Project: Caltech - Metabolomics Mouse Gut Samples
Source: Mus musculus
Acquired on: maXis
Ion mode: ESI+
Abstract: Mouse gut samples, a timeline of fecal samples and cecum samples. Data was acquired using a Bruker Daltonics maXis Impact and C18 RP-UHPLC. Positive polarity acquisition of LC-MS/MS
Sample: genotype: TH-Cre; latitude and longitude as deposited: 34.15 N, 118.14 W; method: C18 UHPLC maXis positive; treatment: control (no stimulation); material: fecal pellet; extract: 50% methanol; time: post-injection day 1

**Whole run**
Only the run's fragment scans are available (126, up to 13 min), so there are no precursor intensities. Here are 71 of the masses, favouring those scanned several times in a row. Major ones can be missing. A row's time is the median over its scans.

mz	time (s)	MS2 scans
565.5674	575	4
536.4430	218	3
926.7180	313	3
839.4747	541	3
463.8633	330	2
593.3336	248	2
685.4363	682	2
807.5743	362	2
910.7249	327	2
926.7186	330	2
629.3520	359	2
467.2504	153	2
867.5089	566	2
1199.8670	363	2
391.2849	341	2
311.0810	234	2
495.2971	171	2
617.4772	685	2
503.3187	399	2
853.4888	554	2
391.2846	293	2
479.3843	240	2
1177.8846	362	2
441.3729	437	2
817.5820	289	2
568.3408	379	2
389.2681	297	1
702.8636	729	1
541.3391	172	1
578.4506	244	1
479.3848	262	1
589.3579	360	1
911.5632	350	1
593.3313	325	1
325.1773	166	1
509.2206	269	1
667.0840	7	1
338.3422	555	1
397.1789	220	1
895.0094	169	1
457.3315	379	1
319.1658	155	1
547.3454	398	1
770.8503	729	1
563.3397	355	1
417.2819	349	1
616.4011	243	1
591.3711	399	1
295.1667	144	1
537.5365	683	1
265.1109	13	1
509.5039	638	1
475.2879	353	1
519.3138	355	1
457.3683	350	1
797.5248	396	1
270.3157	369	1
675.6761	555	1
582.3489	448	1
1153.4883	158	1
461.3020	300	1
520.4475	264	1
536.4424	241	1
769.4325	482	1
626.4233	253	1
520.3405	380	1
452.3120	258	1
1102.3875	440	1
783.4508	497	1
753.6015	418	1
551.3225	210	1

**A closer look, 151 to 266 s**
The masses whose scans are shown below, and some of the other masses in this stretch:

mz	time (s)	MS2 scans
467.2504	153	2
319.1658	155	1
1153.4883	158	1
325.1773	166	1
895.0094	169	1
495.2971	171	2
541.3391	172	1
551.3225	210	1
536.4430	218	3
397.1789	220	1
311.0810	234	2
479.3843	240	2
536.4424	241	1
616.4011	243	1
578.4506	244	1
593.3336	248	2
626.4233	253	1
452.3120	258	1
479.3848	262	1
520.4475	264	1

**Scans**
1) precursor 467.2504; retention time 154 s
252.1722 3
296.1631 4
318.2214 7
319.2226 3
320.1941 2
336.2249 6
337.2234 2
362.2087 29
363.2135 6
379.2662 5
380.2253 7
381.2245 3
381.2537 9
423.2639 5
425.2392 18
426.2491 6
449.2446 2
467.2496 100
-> Tentative composition C22H35N4O7+. Confidence 0.58.
Peaks:
- 296.1631 = C19H22NO2+
- 362.2087 = C19H28N3O4+
- 425.2392 = C20H33N4O6+ (loss of C2H2O)
- 426.2491 = C20H34N4O6+•
- 467.2496 = C22H35N4O7+ precursor
Possible structures for C22H34N4O7 [M+H]+ (probability):
- CC(=O)NC(CCCCN=c1ccn(CCCCC(NC(C)=O)C(=O)O)c(C)c1O)C(=O)O 23%
- none of these 77%

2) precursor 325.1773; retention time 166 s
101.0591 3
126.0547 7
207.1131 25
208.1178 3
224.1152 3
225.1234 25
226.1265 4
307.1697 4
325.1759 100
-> Tentative composition C16H25N2O5+. This scan alone may not settle the call. Confidence 0.70.
Peaks:
- 101.0591 = C5H9O2+
- 126.0547 = C6H8NO2+
- 207.1131 = C11H15N2O2+
- 224.1152 = C11H16N2O3+•
- 225.1234 = C11H17N2O3+
- 325.1759 = C16H25N2O5+ precursor
Possible structures for C16H24N2O5 [M+H]+ (probability):
- Z-DAP(BOC)-OL, CC(C)(C)OC(=O)NCC(CO)NC(=O)OCc1ccccc1 8%
- CC(C)(C)OC(=O)NC(CO)CNC(=O)OCc1ccccc1 5%
- none of these 87%

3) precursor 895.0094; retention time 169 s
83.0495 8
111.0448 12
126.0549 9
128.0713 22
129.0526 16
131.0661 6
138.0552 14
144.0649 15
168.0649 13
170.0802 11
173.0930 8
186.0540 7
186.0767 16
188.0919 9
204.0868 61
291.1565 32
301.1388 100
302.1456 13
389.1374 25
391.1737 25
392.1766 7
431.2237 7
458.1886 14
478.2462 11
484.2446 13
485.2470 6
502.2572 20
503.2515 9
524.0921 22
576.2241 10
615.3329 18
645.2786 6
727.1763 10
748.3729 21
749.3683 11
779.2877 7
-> Fragments with one fitting formula: 144.0649 C6H10NO3+, 128.0713 C6H10NO2+, 111.0448 C6H7O2+.

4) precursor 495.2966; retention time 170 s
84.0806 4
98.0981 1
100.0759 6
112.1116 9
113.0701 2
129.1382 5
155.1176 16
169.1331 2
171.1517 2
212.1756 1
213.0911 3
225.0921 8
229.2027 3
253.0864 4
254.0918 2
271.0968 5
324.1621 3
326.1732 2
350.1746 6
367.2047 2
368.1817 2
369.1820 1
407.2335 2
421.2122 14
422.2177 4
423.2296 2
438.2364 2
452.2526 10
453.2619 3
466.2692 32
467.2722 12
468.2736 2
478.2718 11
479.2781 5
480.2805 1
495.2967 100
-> C28H39N4O4+; most likely C28H38N4O4 as [M+H]+. No structure assigned. Confidence 0.76. Class: Macrolactams.
Peaks:
- 84.0806 = C5H10N+
- 100.0759 = C5H10NO+
- 112.1116 = C7H14N+
- 113.0701 = C5H9N2O+
- 129.1382 = C7H17N2+
- 155.1176 = C8H15N2O+
- 169.1331 = C9H17N2O+
- 212.1756 = C11H22N3O+
- 213.0911 = C14H13O2+
- 225.0921 = C15H13O2+
- 229.2027 = C11H25N4O+
- 253.0864 = C16H13O3+
- 350.1746 = C22H24NO3+
- 407.2335 = C25H31N2O3+ (loss of C3H8N2O)
- 421.2122 = C25H29N2O4+ (loss of C3H10N2)
- 438.2364 = C25H32N3O4+ (loss of C3H7N)
- 452.2526 = C26H34N3O4+ (loss of C2H5N)
- 453.2619 = C26H35N3O4+•
- 466.2692 = C27H36N3O4+ (loss of CH3N)
- 478.2718 = C28H36N3O4+ (loss of NH3)
- 495.2967 = C28H39N4O4+ precursor
Possible structures for C28H38N4O4 [M+H]+ (probability):
- O=C1CC2NCCCNCCCCN(CCCN1)C(=O)CCc1ccc(O)c(c1)Oc1ccc2cc1 (in silico) 17%
- none of these 83%

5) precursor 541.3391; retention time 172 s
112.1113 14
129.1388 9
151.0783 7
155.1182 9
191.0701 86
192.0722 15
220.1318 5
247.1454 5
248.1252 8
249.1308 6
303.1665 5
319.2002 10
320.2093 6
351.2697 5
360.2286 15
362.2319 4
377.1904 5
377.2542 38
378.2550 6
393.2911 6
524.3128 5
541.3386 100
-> C30H45N4O5+; most likely C30H44N4O5 as [M+H]+. No structure assigned. Confidence 0.94.
Peaks:
- 112.1113 = C7H14N+
- 129.1388 = C7H17N2+
- 155.1182 = C8H15N2O+
- 191.0701 = C11H11O3+
- 247.1454 = C14H19N2O2+
- 248.1252 = C9H18N3O5+
- 303.1665 = C12H23N4O5+
- 319.2002 = C18H27N2O3+
- 351.2697 = C25H35O+
- 360.2286 = C20H30N3O3+
- 377.2542 = C20H33N4O3+
- 393.2911 = C26H37N2O+
- 524.3128 = C30H42N3O5+ (loss of NH3)
- 541.3386 = C30H45N4O5+ precursor

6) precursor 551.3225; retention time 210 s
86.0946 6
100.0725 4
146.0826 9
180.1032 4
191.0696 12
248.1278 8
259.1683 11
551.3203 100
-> Tentative composition C31H43N4O5+. This scan alone may not settle the call. Confidence 0.80.
Peaks:
- 146.0826 = C9H10N2+•
- 191.0696 = C11H11O3+
- 248.1278 = C14H18NO3+
- 259.1683 = C17H23O2+
- 551.3203 = C31H43N4O5+ precursor

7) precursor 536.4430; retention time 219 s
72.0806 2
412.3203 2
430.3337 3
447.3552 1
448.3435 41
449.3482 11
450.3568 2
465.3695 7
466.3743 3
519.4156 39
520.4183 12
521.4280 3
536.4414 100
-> C31H58N3O4+; most likely C31H57N3O4 as [M+H]+. No structure assigned. Confidence 0.88. Class: Steroids and steroid derivatives.
Peaks:
- 72.0806 = C4H10N+
- 448.3435 = C27H46NO4+ (loss of C4H12N2)
- 465.3695 = C27H49N2O4+ (loss of C4H9N)
- 519.4156 = C31H55N2O4+ (loss of NH3)
- 536.4414 = C31H58N3O4+ precursor
Possible structures for C31H57N3O4 [M+H]+ (probability):
- CC(CCC(=O)NCCCNCCCCN)C1CCC2C3C(O)C(O)C4CC(O)CCC4(C)C3CCC12C (in silico) 13%
- Spermidine-CA, CC(CCC(=O)NCCCNCCCCN)C1CCC2C3C(O)CC4CC(O)CCC4(C)C3CC(O)C12C (in silico) 3%
- none of these 84%

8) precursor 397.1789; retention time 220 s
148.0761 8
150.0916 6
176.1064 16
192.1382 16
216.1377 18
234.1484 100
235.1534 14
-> Tentative composition C19H29N2O5S+. Confidence 0.56.
Peaks:
- 148.0761 = C9H10NO+
- 150.0916 = C9H12NO+
- 176.1064 = C11H14NO+
- 192.1382 = C12H18NO+
- 216.1377 = C14H18NO+
- 234.1484 = C14H20NO2+

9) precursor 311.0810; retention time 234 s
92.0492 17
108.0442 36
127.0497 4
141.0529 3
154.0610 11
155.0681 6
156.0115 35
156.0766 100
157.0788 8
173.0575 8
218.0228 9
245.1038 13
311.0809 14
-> [M+H]+ of C12H14N4O4S, probably Sulfadimethoxine, COc1cc(NS(=O)(=O)c2ccc(N)cc2)nc(OC)n1. Confidence 0.79. Class: Benzene and substituted derivatives.
Peaks:
- 92.0492 = C6H6N+ (piece *c1ccc(N)cc1)
- 108.0442 = C6H6NO+
- 127.0497 = C5H7N2O2+
- 154.0610 = C6H8N3O2+ (piece *Nc1cc(OC)nc(OC)n1)
- 156.0115 = C6H6NO2S+ (piece *S(=O)(=O)c1ccc(N)cc1)
- 156.0766 = C6H10N3O2+ (piece *Nc1cc(OC)nc(OC)n1)
- 218.0228 = C6H8N3O4S+ (piece *S(=O)(=O)Nc1cc(OC)nc(OC)n1)
- 245.1038 = C12H13N4O2+ (loss of H2O2S)
- 311.0809 = C12H15N4O4S+ precursor
Possible structures for C12H14N4O4S [M+H]+ (probability):
- Sulfadimethoxine, COc1cc(NS(=O)(=O)c2ccc(N)cc2)nc(OC)n1 79%
- sulphamoprine, COc1cc(OC)nc(NS(=O)(=O)c2ccc(N)cc2)n1 9%
- Sulfadoxine, COc1ncnc(NS(=O)(=O)c2ccc(N)cc2)c1OC 5%
- none of these 7%

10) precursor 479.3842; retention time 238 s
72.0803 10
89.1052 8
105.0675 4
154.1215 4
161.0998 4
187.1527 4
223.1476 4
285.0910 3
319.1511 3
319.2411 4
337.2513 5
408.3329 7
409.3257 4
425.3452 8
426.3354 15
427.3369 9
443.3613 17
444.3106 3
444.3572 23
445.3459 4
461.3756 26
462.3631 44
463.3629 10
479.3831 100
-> Losses from the precursor: H2O to 461.3756, 2 H2O to 443.3613. Fragments with one fitting formula: 72.0803 C4H10N+.

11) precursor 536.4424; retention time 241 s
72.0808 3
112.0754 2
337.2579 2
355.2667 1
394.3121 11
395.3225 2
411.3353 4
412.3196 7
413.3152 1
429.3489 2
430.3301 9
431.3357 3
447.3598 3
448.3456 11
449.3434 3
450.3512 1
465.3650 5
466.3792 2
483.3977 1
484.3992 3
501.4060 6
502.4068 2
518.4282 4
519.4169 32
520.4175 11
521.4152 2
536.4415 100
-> C31H58N3O4+; most likely C31H57N3O4 as [M+H]+. No structure assigned. Confidence 0.96. Class: Steroids and steroid derivatives.
Peaks:
- 72.0808 = C4H10N+
- 112.0754 = C6H10NO+
- 412.3196 = C22H42N3O4+
- 465.3650 = C27H49N2O4+ (loss of C4H9N)
- 466.3792 = C30H48N3O+
- 501.4060 = C31H53N2O3+ (loss of H2O + NH3)
- 518.4282 = C31H56N3O3+ (loss of H2O)
- 519.4169 = C31H55N2O4+ (loss of NH3)
- 536.4415 = C31H58N3O4+ precursor
Possible structures for C31H57N3O4 [M+H]+ (probability):
- CC(CCC(=O)NCCCNCCCCN)C1CCC2C3C(O)C(O)C4CC(O)CCC4(C)C3CCC12C (in silico) 11%
- Spermidine-CA, CC(CCC(=O)NCCCNCCCCN)C1CCC2C3C(O)CC4CC(O)CCC4(C)C3CC(O)C12C (in silico) 3%
- none of these 86%

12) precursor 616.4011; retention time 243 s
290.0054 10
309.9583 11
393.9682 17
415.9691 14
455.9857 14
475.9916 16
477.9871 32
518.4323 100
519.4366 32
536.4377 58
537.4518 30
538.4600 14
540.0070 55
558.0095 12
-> C31H58N3O7S+; most likely C31H57N3O7S as [M+H]+. No structure assigned. Much of the strong signal is not assigned to this ion.

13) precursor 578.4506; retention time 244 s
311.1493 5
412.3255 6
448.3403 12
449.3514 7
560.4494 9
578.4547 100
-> [M+H]+ of C33H59N3O5; best candidate, uncertain: CC(=O)NCCCCNCCCNC(=O)CCC(C)C1CCC2C3C(O)C(O)C4CC(O)CCC4(C)C3CCC12C. Confidence 0.66.
Peaks:
- 448.3403 = C27H46NO4+
- 449.3514 = C30H45N2O+
- 578.4547 = C33H60N3O5+ precursor
Possible structures for C33H59N3O5 [M+H]+ (probability):
- CC(=O)NCCCCNCCCNC(=O)CCC(C)C1CCC2C3C(O)C(O)C4CC(O)CCC4(C)C3CCC12C 66%
- none of these 34%

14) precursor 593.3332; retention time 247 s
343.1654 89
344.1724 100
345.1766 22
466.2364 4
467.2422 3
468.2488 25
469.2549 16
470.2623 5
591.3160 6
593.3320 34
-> C33H45N4O6+; most likely C33H44N4O6 as [M+H]+. No structure assigned. Confidence 0.88. Class: Tetrapyrroles and derivatives.
Peaks:
- 343.1654 = C19H23N2O4+
- 344.1724 = C19H24N2O4+•
- 468.2488 = C26H34N3O5+
- 469.2549 = C28H37O6+
- 470.2623 = C26H36N3O5+
- 593.3320 = C33H45N4O6+ precursor
Possible structures for C33H44N4O6 [M+H]+ (probability):
- CCC1=C(C)C(=O)NC1CC1=NC(=Cc2[nH]c(CC3NC(=O)C(CC)C3C)c(C)c2CCC(=O)O)C(CCC(=O)O)=C1C (in silico) 12%
- CCC=C(C)C(Cc1[nH]c(C=C2N=C(CC3NC(=O)C(C)=C3CC)C(C)=C2CCC(=O)O)c(CCC(=O)O)c1C)NC=O 4%
- none of these 84%

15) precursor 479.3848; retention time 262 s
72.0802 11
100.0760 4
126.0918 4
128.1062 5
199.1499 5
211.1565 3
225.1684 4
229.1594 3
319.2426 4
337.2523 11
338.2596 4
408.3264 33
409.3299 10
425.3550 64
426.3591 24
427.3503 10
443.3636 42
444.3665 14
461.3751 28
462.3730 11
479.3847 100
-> [M+H]+ of C28H50N2O4; probably Putrescine-CA, CC(CCC(=O)NCCCCN)C1CCC2C3C(O)CC4CC(O)CCC4(C)C3CC(O)C12C or a near isomer. Confidence 0.90. Class: Steroids and steroid derivatives.
Peaks:
- 72.0802 = C4H10N+
- 100.0760 = C5H10NO+
- 126.0918 = C7H12NO+
- 128.1062 = C7H14NO+
- 229.1594 = C16H21O+
- 408.3264 = C28H42NO+
- 425.3550 = C28H45N2O+ (loss of 3 H2O)
- 427.3503 = C24H47N2O4+ (loss of C4H4)
- 443.3636 = C28H47N2O2+ (loss of 2 H2O)
- 461.3751 = C28H49N2O3+ (loss of H2O)
- 479.3847 = C28H51N2O4+ precursor
Possible structures for C28H50N2O4 [M+H]+ (probability):
- Putrescine-CA, CC(CCC(=O)NCCCCN)C1CCC2C3C(O)CC4CC(O)CCC4(C)C3CC(O)C12C 49%
- CC(CCC(=O)NCCCCN)C1CCC2C3C(O)C(O)C4CC(O)CCC4(C)C3CCC12C (in silico) 3%
- none of these 48%

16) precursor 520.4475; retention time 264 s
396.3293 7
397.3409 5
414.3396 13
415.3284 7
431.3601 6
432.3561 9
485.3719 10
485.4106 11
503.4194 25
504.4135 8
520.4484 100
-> C31H58N3O3+; most likely C31H57N3O3 as [M+H]+. No structure assigned. Confidence 0.72.
Peaks:
- 397.3409 = C23H45N2O3+
- 431.3601 = C27H47N2O2+ (loss of C4H11NO)
- 432.3561 = C26H46N3O2+ (loss of C5H12O)
- 485.4106 = C31H53N2O2+ (loss of H2O + NH3)
- 503.4194 = C31H55N2O3+ (loss of NH3)
- 504.4135 = C30H54N3O3+ (loss of CH4)
- 520.4484 = C31H58N3O3+ precursor

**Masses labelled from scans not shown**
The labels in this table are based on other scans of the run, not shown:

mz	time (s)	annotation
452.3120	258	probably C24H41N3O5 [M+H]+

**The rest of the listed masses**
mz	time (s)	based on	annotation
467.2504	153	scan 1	tentatively C22H35N4O7+
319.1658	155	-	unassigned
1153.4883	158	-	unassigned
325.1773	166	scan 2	tentatively C16H25N2O5+
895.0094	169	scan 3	unassigned
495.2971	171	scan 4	probably C28H38N4O4 [M+H]+
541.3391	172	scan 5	probably C30H44N4O5 [M+H]+
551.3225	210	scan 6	tentatively C31H43N4O5+
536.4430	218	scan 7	probably C31H57N3O4 [M+H]+
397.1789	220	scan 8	tentatively C19H29N2O5S+
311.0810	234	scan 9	likely Sulfadimethoxine, C12H14N4O4S [M+H]+, often an added standard
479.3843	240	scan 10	unassigned
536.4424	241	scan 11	probably C31H57N3O4 [M+H]+
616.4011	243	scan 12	probably C31H57N3O7S [M+H]+ (the spectrum may be mixed)
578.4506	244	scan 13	tentatively CC(=O)NCCCCNCCCNC(=O)CCC(C)C1CCC2C3C(O)C(O)C4CC(O)CCC4(C)C3CCC12C, C33H59N3O5 [M+H]+
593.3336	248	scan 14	probably C33H44N4O6 [M+H]+
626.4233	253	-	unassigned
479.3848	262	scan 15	likely Putrescine-CA or an isomer, C28H50N2O4 [M+H]+
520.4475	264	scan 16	probably C31H57N3O3 [M+H]+